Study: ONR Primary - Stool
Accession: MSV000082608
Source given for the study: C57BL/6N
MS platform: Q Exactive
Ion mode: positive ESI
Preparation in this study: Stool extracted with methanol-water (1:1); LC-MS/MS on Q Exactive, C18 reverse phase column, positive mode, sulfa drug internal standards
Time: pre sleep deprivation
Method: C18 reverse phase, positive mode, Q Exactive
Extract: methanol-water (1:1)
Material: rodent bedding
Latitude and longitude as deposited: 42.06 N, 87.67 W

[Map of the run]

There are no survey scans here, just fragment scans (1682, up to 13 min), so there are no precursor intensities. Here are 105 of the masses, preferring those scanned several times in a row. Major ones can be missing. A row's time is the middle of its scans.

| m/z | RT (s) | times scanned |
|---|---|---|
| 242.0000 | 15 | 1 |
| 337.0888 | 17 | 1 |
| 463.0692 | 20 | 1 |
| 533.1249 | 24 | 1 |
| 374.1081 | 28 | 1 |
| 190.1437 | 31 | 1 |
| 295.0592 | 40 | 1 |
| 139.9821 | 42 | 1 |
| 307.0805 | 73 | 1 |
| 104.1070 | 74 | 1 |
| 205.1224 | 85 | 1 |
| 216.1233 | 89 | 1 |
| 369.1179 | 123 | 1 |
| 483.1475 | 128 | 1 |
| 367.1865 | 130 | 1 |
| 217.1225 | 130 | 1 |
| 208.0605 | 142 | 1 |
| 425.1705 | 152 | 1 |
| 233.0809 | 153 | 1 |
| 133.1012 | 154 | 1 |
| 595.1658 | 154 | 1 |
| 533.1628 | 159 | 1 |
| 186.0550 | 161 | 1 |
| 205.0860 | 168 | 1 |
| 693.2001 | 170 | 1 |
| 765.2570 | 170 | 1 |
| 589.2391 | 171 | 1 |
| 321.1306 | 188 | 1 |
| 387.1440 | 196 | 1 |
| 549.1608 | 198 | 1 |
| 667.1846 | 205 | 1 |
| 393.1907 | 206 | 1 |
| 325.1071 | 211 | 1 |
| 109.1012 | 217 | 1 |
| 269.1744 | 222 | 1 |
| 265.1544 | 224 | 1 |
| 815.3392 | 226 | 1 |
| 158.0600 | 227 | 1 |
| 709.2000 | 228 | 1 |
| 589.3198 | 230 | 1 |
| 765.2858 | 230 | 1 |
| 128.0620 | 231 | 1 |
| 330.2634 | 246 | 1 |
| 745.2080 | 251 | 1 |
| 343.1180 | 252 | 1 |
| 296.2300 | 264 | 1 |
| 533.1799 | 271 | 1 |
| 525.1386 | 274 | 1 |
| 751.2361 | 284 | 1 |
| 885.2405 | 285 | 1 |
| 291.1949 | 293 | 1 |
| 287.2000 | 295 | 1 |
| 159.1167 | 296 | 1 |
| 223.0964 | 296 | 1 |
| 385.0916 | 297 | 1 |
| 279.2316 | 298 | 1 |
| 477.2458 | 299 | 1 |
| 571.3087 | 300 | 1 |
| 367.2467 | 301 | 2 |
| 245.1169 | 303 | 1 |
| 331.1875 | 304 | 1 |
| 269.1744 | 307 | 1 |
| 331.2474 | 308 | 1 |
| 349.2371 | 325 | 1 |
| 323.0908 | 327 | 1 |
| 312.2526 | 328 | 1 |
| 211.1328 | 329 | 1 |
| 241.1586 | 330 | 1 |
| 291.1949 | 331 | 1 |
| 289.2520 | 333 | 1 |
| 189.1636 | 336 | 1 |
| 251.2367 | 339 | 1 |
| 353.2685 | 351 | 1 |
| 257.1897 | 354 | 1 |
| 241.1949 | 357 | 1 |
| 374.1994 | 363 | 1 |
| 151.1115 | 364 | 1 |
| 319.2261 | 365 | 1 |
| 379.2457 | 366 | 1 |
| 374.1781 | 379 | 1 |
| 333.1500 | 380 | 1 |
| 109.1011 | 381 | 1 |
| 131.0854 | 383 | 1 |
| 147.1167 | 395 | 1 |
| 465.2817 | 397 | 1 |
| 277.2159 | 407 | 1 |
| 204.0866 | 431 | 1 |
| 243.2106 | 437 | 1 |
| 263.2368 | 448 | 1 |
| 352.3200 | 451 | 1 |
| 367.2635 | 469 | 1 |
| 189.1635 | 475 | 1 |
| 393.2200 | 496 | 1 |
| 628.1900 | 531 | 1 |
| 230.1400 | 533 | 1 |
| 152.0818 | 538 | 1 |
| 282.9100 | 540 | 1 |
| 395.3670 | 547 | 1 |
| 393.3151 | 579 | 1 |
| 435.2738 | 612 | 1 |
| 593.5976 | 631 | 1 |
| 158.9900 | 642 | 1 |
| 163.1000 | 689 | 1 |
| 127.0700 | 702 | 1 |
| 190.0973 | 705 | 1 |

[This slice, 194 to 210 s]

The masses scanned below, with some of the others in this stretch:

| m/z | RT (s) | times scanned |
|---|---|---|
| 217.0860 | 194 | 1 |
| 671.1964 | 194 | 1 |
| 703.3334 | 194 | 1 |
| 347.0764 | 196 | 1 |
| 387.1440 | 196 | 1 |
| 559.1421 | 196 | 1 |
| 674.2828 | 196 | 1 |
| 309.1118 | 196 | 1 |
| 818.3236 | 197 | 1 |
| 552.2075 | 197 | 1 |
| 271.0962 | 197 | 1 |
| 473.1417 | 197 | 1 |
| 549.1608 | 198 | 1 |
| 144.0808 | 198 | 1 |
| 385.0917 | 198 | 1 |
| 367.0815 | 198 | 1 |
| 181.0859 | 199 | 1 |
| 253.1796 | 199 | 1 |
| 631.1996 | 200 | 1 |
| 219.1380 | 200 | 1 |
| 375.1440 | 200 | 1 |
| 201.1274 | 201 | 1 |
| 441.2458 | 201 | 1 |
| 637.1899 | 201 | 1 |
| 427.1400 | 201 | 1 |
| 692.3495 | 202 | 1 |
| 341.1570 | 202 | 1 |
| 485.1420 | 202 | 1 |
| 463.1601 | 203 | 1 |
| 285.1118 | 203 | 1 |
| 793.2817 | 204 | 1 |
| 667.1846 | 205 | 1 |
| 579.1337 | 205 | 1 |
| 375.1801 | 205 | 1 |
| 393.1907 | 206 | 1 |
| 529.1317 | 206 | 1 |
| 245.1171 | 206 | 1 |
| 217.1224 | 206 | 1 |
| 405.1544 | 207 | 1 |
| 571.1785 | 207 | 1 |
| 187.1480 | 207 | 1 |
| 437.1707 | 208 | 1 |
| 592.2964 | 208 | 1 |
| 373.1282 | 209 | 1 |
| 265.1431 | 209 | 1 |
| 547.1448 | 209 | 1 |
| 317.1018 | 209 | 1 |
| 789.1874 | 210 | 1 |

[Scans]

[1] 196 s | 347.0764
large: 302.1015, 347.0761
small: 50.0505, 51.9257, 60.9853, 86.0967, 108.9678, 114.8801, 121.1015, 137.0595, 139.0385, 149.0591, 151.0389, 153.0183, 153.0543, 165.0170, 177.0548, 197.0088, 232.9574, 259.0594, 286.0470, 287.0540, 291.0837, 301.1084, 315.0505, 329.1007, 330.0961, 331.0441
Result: Losses from the precursor: CH4O to 315.0505. Small ions: 153.0543 C8H9O3+, 121.1015 C9H13+, 86.0967 C5H12N+.

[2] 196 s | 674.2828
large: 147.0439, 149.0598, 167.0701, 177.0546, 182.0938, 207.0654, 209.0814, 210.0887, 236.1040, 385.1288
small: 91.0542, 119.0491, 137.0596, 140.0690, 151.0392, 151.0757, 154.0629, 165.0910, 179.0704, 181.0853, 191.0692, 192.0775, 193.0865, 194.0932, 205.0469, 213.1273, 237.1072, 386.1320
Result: Ion formula probably C35H40N5O9+. This ion alone may not settle the call. (p = 0.52).
Peak assignments:
- 91.0542 C7H7+
- 119.0491 C8H7O+
- 137.0596 C8H9O2+
- 147.0439 C9H7O2+
- 149.0598 C9H9O2+
- 151.0392 C8H7O3+
- 151.0757 C9H11O2+
- 165.0910 C10H13O2+
- 167.0701 C9H11O3+
- 177.0546 C10H9O3+
- 179.0704 C10H11O3+
- 181.0853 C10H13O3+
- 182.0938 C10H14O3+•
- 192.0775 C9H10N3O2+
- 193.0865 C11H13O3+
- 194.0932 C9H12N3O2+
- 207.0654 C11H11O4+
- 210.0887 C11H14O4+•
- 213.1273 C15H17O+
- 236.1040 C13H16O4+•

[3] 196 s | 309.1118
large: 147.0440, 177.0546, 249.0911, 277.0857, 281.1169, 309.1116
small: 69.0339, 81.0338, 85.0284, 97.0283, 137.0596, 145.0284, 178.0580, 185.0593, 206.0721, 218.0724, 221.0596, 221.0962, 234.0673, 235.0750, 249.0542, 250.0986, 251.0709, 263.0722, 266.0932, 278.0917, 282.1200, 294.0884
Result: Composition C19H17O4+; not identified further. (p = 0.99).
Peak assignments:
- 145.0284 C9H5O2+ (loss of C10H12O2)
- 147.0440 C9H7O2+ (loss of C10H10O2)
- 177.0546 C10H9O3+ (loss of C9H8O)
- 221.0962 C16H13O+ (loss of C3H4O3)
- 249.0911 C17H13O2+ (loss of C2H4O2)
- 277.0857 C18H13O3+ (loss of CH4O)
- 281.1169 C18H17O3+ (loss of CO)
- 309.1116 precursor

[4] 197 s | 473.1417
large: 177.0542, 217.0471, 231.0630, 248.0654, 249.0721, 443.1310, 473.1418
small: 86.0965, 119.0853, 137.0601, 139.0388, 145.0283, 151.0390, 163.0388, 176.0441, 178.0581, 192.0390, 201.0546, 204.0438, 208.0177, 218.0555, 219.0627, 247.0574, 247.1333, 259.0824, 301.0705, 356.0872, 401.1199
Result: Composition C22H26NaO10+; not identified further. (p = 0.99). Class: Organooxygen compounds.
Peak assignments:
- 139.0388 C7H7O3+
- 145.0283 C9H5O2+
- 163.0388 C9H7O3+
- 177.0542 C10H9O3+
- 217.0471 C10H10NaO4+
- 218.0555 C10H11NaO4+•
- 219.0627 C10H12NaO4+
- 231.0630 C11H12NaO4+
- 248.0654 C11H13NaO5+•
- 401.1199 C19H22NaO8+ (loss of C3H4O2)
- 443.1310 C21H24NaO9+ (loss of CH2O)
- 473.1418 precursor

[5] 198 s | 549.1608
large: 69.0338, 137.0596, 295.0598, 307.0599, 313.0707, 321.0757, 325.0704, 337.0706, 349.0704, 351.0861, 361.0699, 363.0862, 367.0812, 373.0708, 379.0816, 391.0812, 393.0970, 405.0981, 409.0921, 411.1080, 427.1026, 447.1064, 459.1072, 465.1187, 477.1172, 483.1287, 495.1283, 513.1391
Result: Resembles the [M+H]+ spectrum of Isoschaftoside (O=c1cc(-c2ccc(O)cc2)oc2c(C3OC(CO)C(O)C(O)C3O)c(O)c(C3OCC(O)C(O)C3O)c(O)c12, m/z 565.1552); the precursor differs by -O. That gives C26H28O13 ([M+H]+). Most simply one oxygen fewer (a deoxy form), position undetermined. The formula is firmer than the structure.
Peak assignments:
- 295.0598 C17H11O5+
- 307.0599 C18H11O5+
- 313.0707 C17H13O6+
- 321.0757 C19H13O5+
- 325.0704 C18H13O6+
- 337.0706 C19H13O6+
- 351.0861 C20H15O6+ (loss of C6H14O7)
- 367.0812 C20H15O7+ (loss of C6H14O6)
- 405.0981 C23H17O7+
- 411.1080 C22H19O8+ (loss of C4H10O5)
- 427.1026 C22H19O9+ (loss of C4H10O4)
- 447.1064 C25H19O8+
- 459.1072 C26H19O8+
- 465.1187 C25H21O9+
- 477.1172 C26H21O9+
- 483.1287 C25H23O10+
- 495.1283 C26H23O10+ (loss of 3 H2O)
- 513.1391 C26H25O11+ (loss of 2 H2O)

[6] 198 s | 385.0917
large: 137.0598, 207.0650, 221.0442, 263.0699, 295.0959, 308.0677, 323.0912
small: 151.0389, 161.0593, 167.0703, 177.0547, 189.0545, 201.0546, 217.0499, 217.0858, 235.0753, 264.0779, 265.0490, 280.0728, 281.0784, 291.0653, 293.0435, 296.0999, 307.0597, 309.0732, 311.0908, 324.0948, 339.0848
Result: Composition C20H17O8+; not identified further. (p = 0.94).
Peak assignments:
- 137.0598 C8H9O2+
- 151.0389 C8H7O3+
- 167.0703 C9H11O3+
- 189.0545 C11H9O3+ (loss of C9H8O5)
- 201.0546 C12H9O3+ (loss of C8H8O5)
- 207.0650 C11H11O4+ (loss of C9H6O4)
- 217.0858 C13H13O3+ (loss of C7H4O5)
- 221.0442 C11H9O5+ (loss of C9H8O3)
- 235.0753 C16H11O2+ (loss of C4H6O6)
- 263.0699 C17H11O3+ (loss of C3H6O5)
- 265.0490 C16H9O4+ (loss of C4H8O4)
- 291.0653 C18H11O4+ (loss of C2H6O4)
- 293.0435 C17H9O5+ (loss of C3H8O3)
- 295.0959 C18H15O4+ (loss of C2H2O4)
- 307.0597 C18H11O5+ (loss of C2H6O3)
- 308.0677 C18H12O5+•
- 311.0908 C18H15O5+ (loss of C2H2O3)
- 323.0912 C19H15O5+ (loss of CH2O3)

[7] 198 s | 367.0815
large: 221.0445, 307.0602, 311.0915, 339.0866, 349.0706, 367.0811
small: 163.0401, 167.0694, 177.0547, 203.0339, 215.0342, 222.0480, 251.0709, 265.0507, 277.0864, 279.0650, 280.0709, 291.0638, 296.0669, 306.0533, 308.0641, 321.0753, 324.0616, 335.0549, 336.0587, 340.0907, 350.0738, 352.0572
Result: Composition C20H15O7+; not identified further. (p = 0.99).
Peak assignments:
- 177.0547 C10H9O3+ (loss of C10H6O4)
- 203.0339 C11H7O4+ (loss of C9H8O3)
- 221.0445 C11H9O5+ (loss of C9H6O2)
- 251.0709 C16H11O3+ (loss of C4H4O4)
- 279.0650 C17H11O4+ (loss of C3H4O3)
- 307.0602 C18H11O5+ (loss of C2H4O2)
- 311.0915 C18H15O5+ (loss of C2O2)
- 321.0753 C19H13O5+ (loss of CH2O2)
- 335.0549 C19H11O6+ (loss of CH4O)
- 339.0866 C19H15O6+ (loss of CO)
- 349.0706 C20H13O6+ (loss of H2O)
- 367.0811 precursor

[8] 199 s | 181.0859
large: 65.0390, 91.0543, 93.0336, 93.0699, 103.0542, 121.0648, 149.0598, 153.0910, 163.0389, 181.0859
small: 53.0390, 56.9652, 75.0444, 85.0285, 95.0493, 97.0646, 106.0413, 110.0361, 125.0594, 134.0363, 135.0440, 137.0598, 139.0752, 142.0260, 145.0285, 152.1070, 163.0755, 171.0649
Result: Composition C10H13O3+; not identified further. (p = 1.00).
Peak assignments:
- 53.0390 C4H5+ (loss of C6H8O3)
- 65.0390 C5H5+ (loss of C5H8O3)
- 75.0444 C3H7O2+ (loss of C7H6O)
- 85.0285 C4H5O2+ (loss of C6H8O)
- 91.0543 C7H7+ (loss of C3H6O3)
- 93.0336 C6H5O+ (loss of C4H8O2)
- 93.0699 C7H9+ (loss of C3H4O3)
- 95.0493 C6H7O+ (loss of C4H6O2)
- 97.0646 C6H9O+ (loss of C4H4O2)
- 103.0542 C8H7+ (loss of C2H6O3)
- 106.0413 C7H6O+•
- 121.0648 C8H9O+ (loss of C2H4O2)
- 125.0594 C7H9O2+ (loss of C3H4O)
- 135.0440 C8H7O2+ (loss of C2H6O)
- 137.0598 C8H9O2+ (loss of C2H4O)
- 139.0752 C8H11O2+ (loss of C2H2O)
- 149.0598 C9H9O2+ (loss of CH4O)
- 153.0910 C9H13O2+ (loss of CO)
- 163.0755 C10H11O2+ (loss of H2O)
- 181.0859 precursor

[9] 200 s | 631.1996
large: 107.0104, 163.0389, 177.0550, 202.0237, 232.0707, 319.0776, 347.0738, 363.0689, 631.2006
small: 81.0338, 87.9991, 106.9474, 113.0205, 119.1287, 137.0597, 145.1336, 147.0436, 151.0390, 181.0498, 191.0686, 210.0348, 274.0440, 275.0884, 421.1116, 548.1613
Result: Likely formula C29H36O14 ([M+Na]+, ion C29H36NaO14+). (p = 0.97).
Peak assignments:
- 81.0338 C5H5O+
- 107.0104 C4H4NaO2+
- 113.0205 C3H6NaO3+
- 137.0597 C8H9O2+
- 147.0436 C9H7O2+
- 151.0390 C8H7O3+
- 163.0389 C9H7O3+
- 177.0550 C10H9O3+
- 181.0498 C9H9O4+
- 191.0686 C9H12NaO3+
- 202.0237 C9H7NaO4+•
- 232.0707 C11H13NaO4+•
- 275.0884 C13H16NaO5+
- 319.0776 C14H16NaO7+
- 347.0738 C15H16NaO8+
- 363.0689 C15H16NaO9+
- 631.2006 precursor
Candidates for C29H36O14 [M+Na]+, with the chance of each:
- COc1cc(C=CCO)cc(OC)c1OC(CO)COC1OC(COC(=O)C=Cc2ccc(O)c(O)c2)C(O)C(O)C1O (in silico) 14%
- not listed 86%

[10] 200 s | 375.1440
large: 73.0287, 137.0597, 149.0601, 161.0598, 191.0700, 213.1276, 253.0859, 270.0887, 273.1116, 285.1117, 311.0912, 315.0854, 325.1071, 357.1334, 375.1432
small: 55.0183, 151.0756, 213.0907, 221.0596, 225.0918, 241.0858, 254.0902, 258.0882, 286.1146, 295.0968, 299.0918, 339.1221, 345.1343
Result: Composition C20H23O7+; not identified further. (p = 0.99).
Peak assignments:
- 55.0183 C3H3O+
- 73.0287 C3H5O2+
- 137.0597 C8H9O2+
- 149.0601 C9H9O2+
- 151.0756 C9H11O2+
- 161.0598 C10H9O2+
- 191.0700 C11H11O3+ (loss of C9H12O4)
- 213.0907 C14H13O2+ (loss of C6H10O5)
- 213.1276 C15H17O+ (loss of C5H6O6)
- 225.0918 C15H13O2+ (loss of C5H10O5)
- 241.0858 C15H13O3+ (loss of C5H10O4)
- 253.0859 C16H13O3+ (loss of C4H10O4)
- 258.0882 C15H14O4+•
- 270.0887 C16H14O4+•
- 273.1116 C16H17O4+ (loss of C4H6O3)
- 285.1117 C17H17O4+ (loss of C3H6O3)
- 295.0968 C18H15O4+
- 299.0918 C17H15O5+ (loss of C3H8O2)
- 311.0912 C18H15O5+
- 315.0854 C17H15O6+ (loss of C3H8O)
- 325.1071 C19H17O5+
- 339.1221 C20H19O5+ (loss of 2 H2O)
- 345.1343 C19H21O6+ (loss of CH2O)
- 357.1334 C20H21O6+ (loss of H2O)
- 375.1432 precursor

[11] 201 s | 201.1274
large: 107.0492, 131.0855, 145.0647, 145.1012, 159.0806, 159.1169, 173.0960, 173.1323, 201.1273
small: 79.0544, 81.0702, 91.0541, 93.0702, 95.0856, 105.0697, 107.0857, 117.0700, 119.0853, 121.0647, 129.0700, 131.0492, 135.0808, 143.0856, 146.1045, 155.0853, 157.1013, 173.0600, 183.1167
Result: Composition C14H17O+; not identified further. (p = 1.00).
Peak assignments:
- 79.0544 C6H7+ (loss of C8H10O)
- 81.0702 C6H9+ (loss of C8H8O)
- 91.0541 C7H7+ (loss of C7H10O)
- 93.0702 C7H9+ (loss of C7H8O)
- 95.0856 C7H11+ (loss of C7H6O)
- 105.0697 C8H9+ (loss of C6H8O)
- 107.0492 C7H7O+ (loss of C7H10)
- 107.0857 C8H11+ (loss of C6H6O)
- 117.0700 C9H9+ (loss of C5H8O)
- 119.0853 C9H11+ (loss of C5H6O)
- 121.0647 C8H9O+ (loss of C6H8)
- 129.0700 C10H9+ (loss of C4H8O)
- 131.0492 C9H7O+ (loss of C5H10)
- 131.0855 C10H11+ (loss of C4H6O)
- 135.0808 C9H11O+ (loss of C5H6)
- 143.0856 C11H11+ (loss of C3H6O)
- 145.0647 C10H9O+ (loss of C4H8)
- 145.1012 C11H13+ (loss of C3H4O)
- 155.0853 C12H11+ (loss of C2H6O)
- 157.1013 C12H13+ (loss of C2H4O)
- 159.0806 C11H11O+ (loss of C3H6)
- 159.1169 C12H15+ (loss of C2H2O)
- 173.0960 C12H13O+ (loss of C2H4)
- 173.1323 C13H17+ (loss of CO)
- 183.1167 C14H15+ (loss of H2O)
- 201.1273 precursor

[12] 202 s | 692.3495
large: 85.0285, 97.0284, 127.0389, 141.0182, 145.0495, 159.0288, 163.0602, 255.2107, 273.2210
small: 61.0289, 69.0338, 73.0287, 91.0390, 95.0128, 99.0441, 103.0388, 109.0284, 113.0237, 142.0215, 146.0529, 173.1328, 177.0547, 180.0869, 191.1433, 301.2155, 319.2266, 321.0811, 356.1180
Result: Likely formula C32H50O15 ([M+NH4]+, ion C32H54NO15+). (p = 0.93).
Peak assignments:
- 61.0289 C2H5O2+
- 69.0338 C4H5O+
- 85.0285 C4H5O2+
- 91.0390 C3H7O3+
- 95.0128 C5H3O2+
- 97.0284 C5H5O2+
- 99.0441 C5H7O2+
- 109.0284 C6H5O2+
- 127.0389 C6H7O3+
- 141.0182 C6H5O4+
- 145.0495 C6H9O4+
- 159.0288 C6H7O5+
- 163.0602 C6H11O5+
- 255.2107 C19H27+
- 273.2210 C19H29O+
- 301.2155 C20H29O2+
- 319.2266 C20H31O3+
- 321.0811 C12H17O10+
- 356.1180 C12H22NO11+

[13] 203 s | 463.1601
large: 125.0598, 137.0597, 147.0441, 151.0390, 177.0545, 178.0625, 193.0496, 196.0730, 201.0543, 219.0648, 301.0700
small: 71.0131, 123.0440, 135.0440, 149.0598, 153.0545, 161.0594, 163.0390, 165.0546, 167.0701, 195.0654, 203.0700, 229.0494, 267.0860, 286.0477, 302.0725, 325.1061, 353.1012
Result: Ion formula probably C23H27O10+. (p = 0.69).
Peak assignments:
- 71.0131 C3H3O2+
- 123.0440 C7H7O2+
- 125.0598 C7H9O2+
- 135.0440 C8H7O2+
- 137.0597 C8H9O2+
- 147.0441 C9H7O2+
- 149.0598 C9H9O2+
- 151.0390 C8H7O3+
- 153.0545 C8H9O3+
- 161.0594 C10H9O2+
- 163.0390 C9H7O3+
- 165.0546 C9H9O3+
- 167.0701 C9H11O3+
- 177.0545 C10H9O3+
- 178.0625 C10H10O3+•
- 193.0496 C10H9O4+
- 195.0654 C10H11O4+
- 196.0730 C10H12O4+•
- 201.0543 C12H9O3+
- 203.0700 C12H11O3+
- 219.0648 C12H11O4+
- 229.0494 C13H9O4+
- 267.0860 C13H15O6+ (loss of C10H12O4)
- 301.0700 C16H13O6+ (loss of C7H14O4)
- 325.1061 C19H17O5+ (loss of C4H10O5)
- 353.1012 C20H17O6+

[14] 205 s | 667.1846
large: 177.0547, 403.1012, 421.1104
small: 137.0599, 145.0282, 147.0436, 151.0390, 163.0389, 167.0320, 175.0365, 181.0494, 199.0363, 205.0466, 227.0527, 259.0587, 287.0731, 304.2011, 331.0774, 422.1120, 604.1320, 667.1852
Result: Tentatively COc1cc(C=CC(=O)OC2C(O)C(CO)OC2(COC(C)=O)OC2OC(COC(C)=O)C(O)C(O)C2OC(C)=O)ccc1O or a related isomer (C28H36O17, [M+Na]+). (p = 0.52). Class: Carboxylic acids and derivatives.
Peak assignments:
- 145.0282 C9H5O2+
- 167.0320 C6H8NaO4+
- 175.0365 C8H8NaO3+
- 177.0547 C10H9O3+
- 199.0363 C10H8NaO3+
- 205.0466 C9H10NaO4+
- 287.0731 C10H16NaO8+
- 421.1104 C18H22NaO10+
- 667.1852 precursor

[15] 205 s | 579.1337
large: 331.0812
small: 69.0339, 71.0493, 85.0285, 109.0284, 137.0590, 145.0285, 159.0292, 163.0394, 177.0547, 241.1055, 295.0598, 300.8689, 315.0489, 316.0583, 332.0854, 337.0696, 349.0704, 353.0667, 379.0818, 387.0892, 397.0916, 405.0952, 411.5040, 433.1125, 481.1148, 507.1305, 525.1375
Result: Likely formula C26H26O15 ([M+H]+, ion C26H27O15+). (p = 0.76). Class: Flavonoids.
Peak assignments:
- 177.0547 C10H9O3+
- 331.0812 C17H15O7+
Candidates, with the chance of each:
- COc1cc(-c2[o+]c3cc(O)cc(O)c3cc2OC2OC(COC(=O)CC(=O)O)C(O)C(O)C2O)cc(OC)c1O as [M]+ 19%
- tricin 7-(6-malonylglucoside), COc1cc(-c2cc(=O)c3c(O)cc(OC4OC(COC(=O)CC(=O)O)C(O)C(O)C4O)cc3o2)cc(OC)c1O as [M+H]+ 10%
- not listed 71%

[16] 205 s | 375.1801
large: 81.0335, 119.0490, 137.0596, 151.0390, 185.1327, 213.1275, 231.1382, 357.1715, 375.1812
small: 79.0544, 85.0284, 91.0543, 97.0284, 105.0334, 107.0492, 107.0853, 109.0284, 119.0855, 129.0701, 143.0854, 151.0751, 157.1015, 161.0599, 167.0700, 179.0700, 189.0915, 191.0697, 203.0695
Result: Composition C21H27O6+; not identified further. (p = 0.99).
Peak assignments:
- 79.0544 C6H7+
- 81.0335 C5H5O+
- 85.0284 C4H5O2+
- 91.0543 C7H7+
- 97.0284 C5H5O2+
- 105.0334 C7H5O+
- 107.0492 C7H7O+
- 107.0853 C8H11+
- 109.0284 C6H5O2+
- 119.0490 C8H7O+
- 119.0855 C9H11+
- 129.0701 C10H9+
- 137.0596 C8H9O2+
- 143.0854 C11H11+
- 151.0390 C8H7O3+
- 151.0751 C9H11O2+
- 157.1015 C12H13+
- 161.0599 C10H9O2+
- 167.0700 C9H11O3+
- 179.0700 C10H11O3+ (loss of C11H16O3)
- 185.1327 C14H17+ (loss of C7H10O6)
- 189.0915 C12H13O2+ (loss of C9H14O4)
- 191.0697 C11H11O3+ (loss of C10H16O3)
- 203.0695 C12H11O3+ (loss of C9H16O3)
- 213.1275 C15H17O+ (loss of C6H10O5)
- 231.1382 C15H19O2+ (loss of C6H8O4)
- 375.1812 precursor

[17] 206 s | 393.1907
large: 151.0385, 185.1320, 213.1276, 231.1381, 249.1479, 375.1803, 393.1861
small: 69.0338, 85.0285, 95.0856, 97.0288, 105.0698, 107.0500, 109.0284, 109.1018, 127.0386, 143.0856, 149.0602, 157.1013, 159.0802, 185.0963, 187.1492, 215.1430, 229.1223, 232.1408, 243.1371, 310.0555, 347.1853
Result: Composition C21H29O7+; not identified further. (p = 0.95).
Peak assignments:
- 69.0338 C4H5O+
- 85.0285 C4H5O2+
- 95.0856 C7H11+
- 105.0698 C8H9+
- 109.0284 C6H5O2+
- 127.0386 C6H7O3+
- 143.0856 C11H11+
- 149.0602 C9H9O2+
- 151.0385 C8H7O3+
- 157.1013 C12H13+
- 159.0802 C11H11O+
- 185.0963 C13H13O+
- 185.1320 C14H17+
- 213.1276 C15H17O+ (loss of C6H12O6)
- 215.1430 C15H19O+ (loss of C6H10O6)
- 229.1223 C15H17O2+ (loss of C6H12O5)
- 231.1381 C15H19O2+ (loss of C6H10O5)
- 243.1371 C16H19O2+ (loss of C5H10O5)
- 249.1479 C15H21O3+ (loss of C6H8O4)
- 347.1853 C20H27O5+ (loss of CH2O2)
- 375.1803 C21H27O6+ (loss of H2O)
- 393.1861 precursor

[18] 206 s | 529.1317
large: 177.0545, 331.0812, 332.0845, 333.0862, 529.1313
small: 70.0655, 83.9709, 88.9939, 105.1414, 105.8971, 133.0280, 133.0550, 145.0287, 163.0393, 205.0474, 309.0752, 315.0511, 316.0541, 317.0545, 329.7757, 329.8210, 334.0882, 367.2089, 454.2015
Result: Ion formula probably C24H26NaO12+.

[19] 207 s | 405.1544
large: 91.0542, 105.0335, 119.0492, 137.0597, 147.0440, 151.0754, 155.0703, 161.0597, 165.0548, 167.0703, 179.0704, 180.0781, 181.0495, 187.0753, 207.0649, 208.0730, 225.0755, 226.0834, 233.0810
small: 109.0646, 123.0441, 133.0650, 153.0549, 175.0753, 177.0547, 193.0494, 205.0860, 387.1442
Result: Likely formula C21H24O8 ([M+H]+, ion C21H25O8+). (p = 0.90).
Peak assignments:
- 91.0542 C7H7+
- 105.0335 C7H5O+
- 109.0646 C7H9O+
- 119.0492 C8H7O+
- 123.0441 C7H7O2+
- 133.0650 C9H9O+
- 137.0597 C8H9O2+
- 147.0440 C9H7O2+
- 151.0754 C9H11O2+
- 153.0549 C8H9O3+
- 155.0703 C8H11O3+
- 161.0597 C10H9O2+
- 165.0548 C9H9O3+
- 167.0703 C9H11O3+
- 175.0753 C11H11O2+
- 177.0547 C10H9O3+
- 179.0704 C10H11O3+
- 180.0781 C10H12O3+•
- 181.0495 C9H9O4+
- 187.0753 C12H11O2+
- 193.0494 C10H9O4+
- 205.0860 C12H13O3+
- 207.0649 C11H11O4+ (loss of C10H14O4)
- 208.0730 C11H12O4+•
- 225.0755 C11H13O5+ (loss of C10H12O3)
- 226.0834 C11H14O5+•
- 233.0810 C13H13O4+ (loss of C8H12O4)
- 387.1442 C21H23O7+ (loss of H2O)
Candidates for C21H24O8 [M+H]+, with the chance of each:
- COc1cc(C=CCO)ccc1OC(CO)C(=O)c1cc(OC)c(O)c(OC)c1 (in silico) 14%
- not listed 86%

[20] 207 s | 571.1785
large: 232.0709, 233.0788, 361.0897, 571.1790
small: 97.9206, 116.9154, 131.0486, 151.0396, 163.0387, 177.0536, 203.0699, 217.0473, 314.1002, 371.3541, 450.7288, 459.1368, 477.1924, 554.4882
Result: Likely formula C27H32O12 ([M+Na]+, ion C27H32NaO12+). (p = 0.95).
Peak assignments:
- 131.0486 C9H7O+
- 151.0396 C8H7O3+
- 163.0387 C9H7O3+
- 203.0699 C12H11O3+
- 217.0473 C10H10NaO4+
- 232.0709 C11H13NaO4+•
- 233.0788 C11H14NaO4+
- 361.0897 C16H18NaO8+
- 571.1790 precursor
Candidates for C27H32O12 [M+Na]+, with the chance of each:
- COc1cc(C=CC(=O)OCC2OC(Oc3c(OC)cc(C=CCO)cc3OC)C(O)C(O)C2O)ccc1O (in silico) 12%
- not listed 88%

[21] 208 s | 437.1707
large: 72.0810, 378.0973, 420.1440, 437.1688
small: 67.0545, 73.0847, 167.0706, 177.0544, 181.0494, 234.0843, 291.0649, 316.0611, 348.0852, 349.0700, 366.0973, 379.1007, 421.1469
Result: Ion formula probably C24H25N2O6+. (p = 0.82).
Peak assignments:
- 72.0810 C4H10N+
- 177.0544 C10H9O3+
- 349.0700 C20H13O6+ (loss of C4H12N2)
- 366.0973 C20H16NO6+ (loss of C4H9N)
- 378.0973 C21H16NO6+ (loss of C3H9N)
- 420.1440 C24H22NO6+ (loss of NH3)
- 437.1688 precursor

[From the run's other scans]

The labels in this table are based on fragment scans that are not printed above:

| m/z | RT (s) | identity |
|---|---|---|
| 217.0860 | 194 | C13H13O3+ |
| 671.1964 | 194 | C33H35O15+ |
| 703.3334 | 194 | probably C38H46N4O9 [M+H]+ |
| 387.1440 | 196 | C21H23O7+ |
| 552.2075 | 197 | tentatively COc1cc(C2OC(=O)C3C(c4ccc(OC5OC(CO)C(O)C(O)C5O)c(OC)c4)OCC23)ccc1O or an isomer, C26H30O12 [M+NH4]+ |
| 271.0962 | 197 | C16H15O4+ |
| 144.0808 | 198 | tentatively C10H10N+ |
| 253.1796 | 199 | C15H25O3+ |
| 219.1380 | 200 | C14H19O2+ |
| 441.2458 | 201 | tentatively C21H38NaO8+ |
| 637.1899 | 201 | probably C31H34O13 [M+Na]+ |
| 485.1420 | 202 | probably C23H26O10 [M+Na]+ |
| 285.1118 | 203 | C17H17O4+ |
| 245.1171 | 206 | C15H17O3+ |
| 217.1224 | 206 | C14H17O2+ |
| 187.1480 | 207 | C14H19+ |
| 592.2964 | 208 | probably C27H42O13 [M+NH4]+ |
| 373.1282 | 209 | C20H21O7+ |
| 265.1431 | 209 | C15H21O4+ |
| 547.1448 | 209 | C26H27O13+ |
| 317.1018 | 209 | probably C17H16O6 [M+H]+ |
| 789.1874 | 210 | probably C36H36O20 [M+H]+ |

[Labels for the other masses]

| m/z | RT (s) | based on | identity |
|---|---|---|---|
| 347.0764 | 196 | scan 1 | unknown |
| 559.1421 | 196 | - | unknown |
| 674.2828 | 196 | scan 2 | tentatively C35H40N5O9+ |
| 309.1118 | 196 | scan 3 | C19H17O4+ |
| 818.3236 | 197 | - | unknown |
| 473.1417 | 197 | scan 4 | C22H26NaO10+ |
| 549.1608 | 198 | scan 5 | probably C26H28O13 [M+H]+ |
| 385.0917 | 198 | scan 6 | C20H17O8+ |
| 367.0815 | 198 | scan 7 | C20H15O7+ |
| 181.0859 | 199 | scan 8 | C10H13O3+ |
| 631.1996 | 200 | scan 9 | probably C29H36O14 [M+Na]+ |
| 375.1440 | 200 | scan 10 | C20H23O7+ |
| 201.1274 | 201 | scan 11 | C14H17O+ |
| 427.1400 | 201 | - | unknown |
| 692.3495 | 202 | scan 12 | probably C32H50O15 [M+NH4]+ |
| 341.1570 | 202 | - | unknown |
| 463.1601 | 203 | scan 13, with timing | probably [M+H]+ of the molecule that gives 485.1420 (C23H26O10) |
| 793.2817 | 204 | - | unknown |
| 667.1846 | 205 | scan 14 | tentatively COc1cc(C=CC(=O)OC2C(O)C(CO)OC2(COC(C)=O)OC2OC(COC(C)=O)C(O)C(O)C2OC(C)=O)ccc1O or an isomer, C28H36O17 [M+Na]+ |
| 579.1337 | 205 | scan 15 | probably C26H26O15 [M+H]+ |
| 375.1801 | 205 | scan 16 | C21H27O6+ |
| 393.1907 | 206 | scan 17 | C21H29O7+ |
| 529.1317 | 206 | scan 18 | tentatively C24H26NaO12+ |
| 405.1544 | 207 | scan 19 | probably C21H24O8 [M+H]+ |
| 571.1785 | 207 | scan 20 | probably C27H32O12 [M+Na]+ |
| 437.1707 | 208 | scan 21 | tentatively C24H25N2O6+ |

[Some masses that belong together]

- At 202 s, 2 masses probably come from one molecule, C23H26O10: 485.1420 [M+Na]+ and 463.1601 [M+H]+.